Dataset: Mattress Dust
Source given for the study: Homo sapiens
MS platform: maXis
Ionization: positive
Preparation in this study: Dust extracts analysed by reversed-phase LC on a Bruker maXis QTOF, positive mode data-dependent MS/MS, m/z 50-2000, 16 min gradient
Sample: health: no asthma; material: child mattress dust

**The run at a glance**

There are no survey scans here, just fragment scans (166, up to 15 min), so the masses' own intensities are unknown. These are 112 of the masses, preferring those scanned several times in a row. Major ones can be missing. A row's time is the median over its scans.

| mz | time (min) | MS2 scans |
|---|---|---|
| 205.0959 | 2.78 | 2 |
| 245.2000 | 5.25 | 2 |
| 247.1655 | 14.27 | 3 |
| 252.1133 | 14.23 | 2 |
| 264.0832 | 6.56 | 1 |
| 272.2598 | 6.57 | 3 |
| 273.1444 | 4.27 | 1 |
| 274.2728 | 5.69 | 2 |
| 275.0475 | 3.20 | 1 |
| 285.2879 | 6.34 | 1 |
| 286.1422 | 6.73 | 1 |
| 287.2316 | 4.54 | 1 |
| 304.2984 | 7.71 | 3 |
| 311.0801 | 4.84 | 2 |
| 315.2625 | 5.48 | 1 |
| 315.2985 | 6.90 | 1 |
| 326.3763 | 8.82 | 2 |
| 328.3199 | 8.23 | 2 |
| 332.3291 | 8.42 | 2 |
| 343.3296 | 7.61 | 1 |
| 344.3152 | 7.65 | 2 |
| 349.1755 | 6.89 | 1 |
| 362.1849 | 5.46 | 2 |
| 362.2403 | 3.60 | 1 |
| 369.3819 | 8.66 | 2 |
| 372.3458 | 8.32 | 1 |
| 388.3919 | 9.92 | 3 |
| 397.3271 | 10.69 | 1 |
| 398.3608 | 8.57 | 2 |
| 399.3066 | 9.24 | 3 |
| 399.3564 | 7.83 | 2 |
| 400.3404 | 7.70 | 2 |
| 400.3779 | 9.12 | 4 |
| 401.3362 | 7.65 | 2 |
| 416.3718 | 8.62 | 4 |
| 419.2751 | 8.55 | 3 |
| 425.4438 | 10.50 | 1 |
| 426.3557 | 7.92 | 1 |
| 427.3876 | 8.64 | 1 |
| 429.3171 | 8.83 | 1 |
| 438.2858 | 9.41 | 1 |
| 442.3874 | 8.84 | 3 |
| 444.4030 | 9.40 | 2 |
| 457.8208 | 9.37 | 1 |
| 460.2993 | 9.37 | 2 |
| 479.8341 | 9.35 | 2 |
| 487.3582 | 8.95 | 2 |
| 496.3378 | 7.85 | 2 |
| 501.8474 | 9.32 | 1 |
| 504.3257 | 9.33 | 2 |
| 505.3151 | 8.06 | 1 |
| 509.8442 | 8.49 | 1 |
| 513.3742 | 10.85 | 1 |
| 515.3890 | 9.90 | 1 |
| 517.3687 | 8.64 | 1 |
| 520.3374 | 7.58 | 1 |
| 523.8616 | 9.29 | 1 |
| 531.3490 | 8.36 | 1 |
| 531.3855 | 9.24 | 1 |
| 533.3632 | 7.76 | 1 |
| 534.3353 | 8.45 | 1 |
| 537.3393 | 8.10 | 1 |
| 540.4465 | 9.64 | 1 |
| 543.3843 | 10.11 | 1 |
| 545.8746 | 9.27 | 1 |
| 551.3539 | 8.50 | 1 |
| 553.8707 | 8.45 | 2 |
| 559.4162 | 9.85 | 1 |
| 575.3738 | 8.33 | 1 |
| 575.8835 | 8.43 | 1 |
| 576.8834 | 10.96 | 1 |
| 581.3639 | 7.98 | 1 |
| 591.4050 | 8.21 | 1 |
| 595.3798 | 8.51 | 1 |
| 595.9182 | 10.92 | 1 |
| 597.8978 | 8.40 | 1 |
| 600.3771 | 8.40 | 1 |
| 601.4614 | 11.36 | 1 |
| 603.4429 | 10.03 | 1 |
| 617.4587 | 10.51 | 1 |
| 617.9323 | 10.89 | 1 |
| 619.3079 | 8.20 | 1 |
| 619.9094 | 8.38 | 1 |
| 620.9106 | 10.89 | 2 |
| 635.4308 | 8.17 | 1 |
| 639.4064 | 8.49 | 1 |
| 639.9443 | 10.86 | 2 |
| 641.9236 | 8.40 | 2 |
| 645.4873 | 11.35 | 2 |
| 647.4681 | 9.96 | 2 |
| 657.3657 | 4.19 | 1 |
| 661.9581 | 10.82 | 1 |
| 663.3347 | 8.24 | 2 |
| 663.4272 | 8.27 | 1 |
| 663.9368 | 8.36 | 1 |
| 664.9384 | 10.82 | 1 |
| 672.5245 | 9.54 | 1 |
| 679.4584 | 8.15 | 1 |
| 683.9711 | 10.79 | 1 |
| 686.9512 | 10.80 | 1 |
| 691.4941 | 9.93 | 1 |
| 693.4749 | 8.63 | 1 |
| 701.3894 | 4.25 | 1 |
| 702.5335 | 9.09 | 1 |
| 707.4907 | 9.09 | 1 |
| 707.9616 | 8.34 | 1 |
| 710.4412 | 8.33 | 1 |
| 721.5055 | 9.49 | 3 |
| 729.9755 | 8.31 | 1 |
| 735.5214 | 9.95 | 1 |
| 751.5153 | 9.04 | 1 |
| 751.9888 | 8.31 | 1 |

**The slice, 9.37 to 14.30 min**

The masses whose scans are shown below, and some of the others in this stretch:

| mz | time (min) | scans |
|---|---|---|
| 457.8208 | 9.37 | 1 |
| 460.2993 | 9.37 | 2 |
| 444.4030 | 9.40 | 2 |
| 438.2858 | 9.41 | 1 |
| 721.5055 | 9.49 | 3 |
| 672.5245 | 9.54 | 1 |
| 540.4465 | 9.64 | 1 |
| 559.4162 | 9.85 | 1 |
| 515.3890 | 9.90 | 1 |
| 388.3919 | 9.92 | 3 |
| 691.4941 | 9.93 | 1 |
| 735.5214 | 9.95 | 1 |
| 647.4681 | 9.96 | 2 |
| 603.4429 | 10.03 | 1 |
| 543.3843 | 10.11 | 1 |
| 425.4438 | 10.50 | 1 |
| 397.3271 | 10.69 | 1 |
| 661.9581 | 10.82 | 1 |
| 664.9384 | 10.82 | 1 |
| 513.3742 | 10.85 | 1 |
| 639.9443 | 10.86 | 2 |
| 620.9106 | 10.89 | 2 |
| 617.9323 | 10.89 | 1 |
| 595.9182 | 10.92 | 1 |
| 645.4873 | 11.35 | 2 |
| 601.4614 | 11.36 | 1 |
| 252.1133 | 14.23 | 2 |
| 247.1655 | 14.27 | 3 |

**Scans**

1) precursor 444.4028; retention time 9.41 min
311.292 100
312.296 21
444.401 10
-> Ion formula probably C26H54NO4+. Confidence 0.68.
Peak formulas, by exact mass: 311.292 C20H39O2+ | 444.401 C26H54NO4+ precursor
Chance of each structure for C26H54NO4 [M]+: CCCCCCCCCCCCCCCCCC(=O)OCC[N+](C)(C)CCOCCO (in silico) (0.11) | other (0.89)

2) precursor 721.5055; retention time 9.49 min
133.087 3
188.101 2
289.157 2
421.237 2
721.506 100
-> Ion C36H74NaO12+, likely [M+Na]+ of C36H74O12; structure open. Confidence 0.82. Class: Organooxygen compounds. This ion alone may not settle the call.
Peak formulas, by exact mass: 421.237 C18H38NaO9+ | 721.506 C36H74NaO12+ precursor

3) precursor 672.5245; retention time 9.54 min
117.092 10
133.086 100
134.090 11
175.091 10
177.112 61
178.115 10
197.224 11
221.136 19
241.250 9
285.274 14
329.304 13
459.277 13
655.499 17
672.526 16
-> Tentatively CCCCCCCCCCCCCCOCCOCCOCCOCCOCCOCCOCCOCCOCCOCCO or a related isomer (C34H70O11, [M+NH4]+). Confidence 0.51. Class: Organooxygen compounds.
Peak formulas, by exact mass: 117.092 C6H13O2+ | 241.250 C16H33O+ | 329.304 C20H41O3+ | 459.277 C20H43O11+ | 655.499 C34H71O11+ | 672.526 C34H74NO11+ precursor

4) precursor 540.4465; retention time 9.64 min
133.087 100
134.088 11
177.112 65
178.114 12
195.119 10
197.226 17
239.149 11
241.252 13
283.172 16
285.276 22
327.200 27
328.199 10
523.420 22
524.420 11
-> Ion C28H62NO8+, likely [M+NH4]+ of C28H58O8; structure open. A better scan would help confirm this. Confidence 0.85.
Peak formulas, by exact mass: 197.226 C14H29+ | 239.149 C10H23O6+ | 241.252 C16H33O+ | 283.172 C12H27O7+ | 285.276 C18H37O2+ | 327.200 C14H31O8+ | 328.199 C13H30NO8+ | 523.420 C28H59O8+
Chance of each structure for C28H58O8 [M+NH4]+: CCCCCCCCCCCCCCOCCOCCOCCOCCOCCOCCOCCO (0.36) | other (0.64)

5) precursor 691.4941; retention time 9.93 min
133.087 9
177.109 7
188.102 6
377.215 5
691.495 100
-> Ion C35H72NaO11+, likely [M+Na]+ of C35H72O11; structure open. This ion alone may not settle the call. Confidence 0.77.

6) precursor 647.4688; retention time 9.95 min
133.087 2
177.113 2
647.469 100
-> Ion C33H68NaO10+, likely [M+Na]+ of C33H68O10; structure open. A better scan would help confirm this. Confidence 0.72.
Chance of each structure for C33H68O10 [M+Na]+: CCCCCCCCCCCCCCCOCCOCCOCCOCCOCCOCCOCCOCCOCCO (0.17) | CCCCCCCCCCCCOCC(C)OCC(C)OCC(C)OCCOCCOCCOCCOCCOCCO (0.07) | CCCCCCCCCCCCCOCCOCCOCCOCCOCCOCCOCCOCCOCCOCC (0.06) | other (0.70)

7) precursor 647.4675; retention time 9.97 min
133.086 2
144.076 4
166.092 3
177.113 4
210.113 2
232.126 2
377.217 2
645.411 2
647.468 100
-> Ion formula probably C33H68NaO10+. A better scan would help confirm this.

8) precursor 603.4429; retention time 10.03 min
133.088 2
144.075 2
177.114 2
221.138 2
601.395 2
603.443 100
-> Ion C31H64NaO9+, likely [M+Na]+ of C31H64O9; structure open. A better scan would help confirm this. Confidence 0.77.
Chance of each structure for C31H64O9 [M+Na]+: CCCCCCCCCCCCCOCCOCCOCCOCCOCCOCCOCCOCCOCC (0.12) | CCCCCCCCCCCCCCCOCCOCCOCCOCCOCCOCCOCCOCCO (0.04) | CCCCCCCCCCCCOCC(C)OCC(C)OCC(C)OCCOCCOCCOCCOCCO (0.03) | other (0.81)

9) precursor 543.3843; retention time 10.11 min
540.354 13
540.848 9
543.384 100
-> Composition C28H56NaO8+; not identified further. This ion alone may not settle the call.

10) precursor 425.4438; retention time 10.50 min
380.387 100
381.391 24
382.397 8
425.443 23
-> Tentatively N-[3-(dimethylamino)propyl]docosanamide, CCCCCCCCCCCCCCCCCCCCCC(=O)NCCCN(C)C or a related isomer (C27H56N2O, [M+H]+). Confidence 0.62. Class: Fatty Acyls.
Peak formulas, by exact mass: 380.387 C25H50NO+ | 425.443 C27H57N2O+ precursor

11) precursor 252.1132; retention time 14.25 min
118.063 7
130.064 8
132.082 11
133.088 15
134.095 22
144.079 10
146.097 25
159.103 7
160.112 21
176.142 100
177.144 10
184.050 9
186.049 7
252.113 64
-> Candidate ion formulas, none certain: C14H19ClNO+ 0.12. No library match.

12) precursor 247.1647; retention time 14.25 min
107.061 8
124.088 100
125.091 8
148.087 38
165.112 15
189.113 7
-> Ion formula probably C12H19N6+. Confidence 0.74.
Peak formulas, by exact mass: 107.061 C6H7N2+ | 124.088 C6H10N3+ | 148.087 C8H10N3+ | 165.112 C8H13N4+ | 189.113 C10H13N4+

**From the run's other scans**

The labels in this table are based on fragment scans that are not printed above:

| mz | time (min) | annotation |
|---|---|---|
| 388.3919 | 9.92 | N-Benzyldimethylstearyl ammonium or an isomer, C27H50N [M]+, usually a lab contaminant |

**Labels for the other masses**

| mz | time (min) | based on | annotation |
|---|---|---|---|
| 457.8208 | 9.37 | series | likely an ethoxylated polymer, in a series with steps of C2H4O |
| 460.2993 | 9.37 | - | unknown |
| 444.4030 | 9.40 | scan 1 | tentatively C26H54NO4+ |
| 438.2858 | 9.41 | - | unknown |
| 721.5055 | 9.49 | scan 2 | probably C36H74O12 [M+Na]+ |
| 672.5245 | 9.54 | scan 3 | tentatively CCCCCCCCCCCCCCOCCOCCOCCOCCOCCOCCOCCOCCOCCOCCO or an isomer, C34H70O11 [M+NH4]+, usually a lab contaminant |
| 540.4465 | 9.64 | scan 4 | probably C28H58O8 [M+NH4]+ |
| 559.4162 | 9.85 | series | likely an ethoxylated polymer, in a series with steps of C2H4O |
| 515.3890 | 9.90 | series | likely an ethoxylated polymer, in a series with steps of C2H4O |
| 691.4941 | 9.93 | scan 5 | probably C35H72O11 [M+Na]+, in a PEG-type series, so probably a contaminant |
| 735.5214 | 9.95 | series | likely an ethoxylated polymer, in a series with steps of C2H4O |
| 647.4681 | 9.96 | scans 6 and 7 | probably C33H68O10 [M+Na]+, in a PEG-type series, so probably a contaminant |
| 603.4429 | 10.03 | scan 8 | probably C31H64O9 [M+Na]+, in a PEG-type series, so probably a contaminant |
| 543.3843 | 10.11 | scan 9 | probably C28H56NaO8+ |
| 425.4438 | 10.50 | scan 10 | tentatively N-[3-(dimethylamino)propyl]docosanamide or an isomer, C27H56N2O [M+H]+, usually a lab contaminant |
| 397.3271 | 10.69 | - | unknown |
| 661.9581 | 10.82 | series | likely an ethoxylated polymer, in a series with steps of C2H4O |
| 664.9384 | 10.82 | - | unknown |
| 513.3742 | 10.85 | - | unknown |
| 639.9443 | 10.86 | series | likely an ethoxylated polymer, in a series with steps of C2H4O |
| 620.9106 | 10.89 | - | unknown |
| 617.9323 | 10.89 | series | likely an ethoxylated polymer, in a series with steps of C2H4O |
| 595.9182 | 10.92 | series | likely an ethoxylated polymer, in a series with steps of C2H4O |
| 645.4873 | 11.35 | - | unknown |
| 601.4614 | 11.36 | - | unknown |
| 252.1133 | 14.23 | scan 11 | unknown |
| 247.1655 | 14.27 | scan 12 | tentatively C12H19N6+ |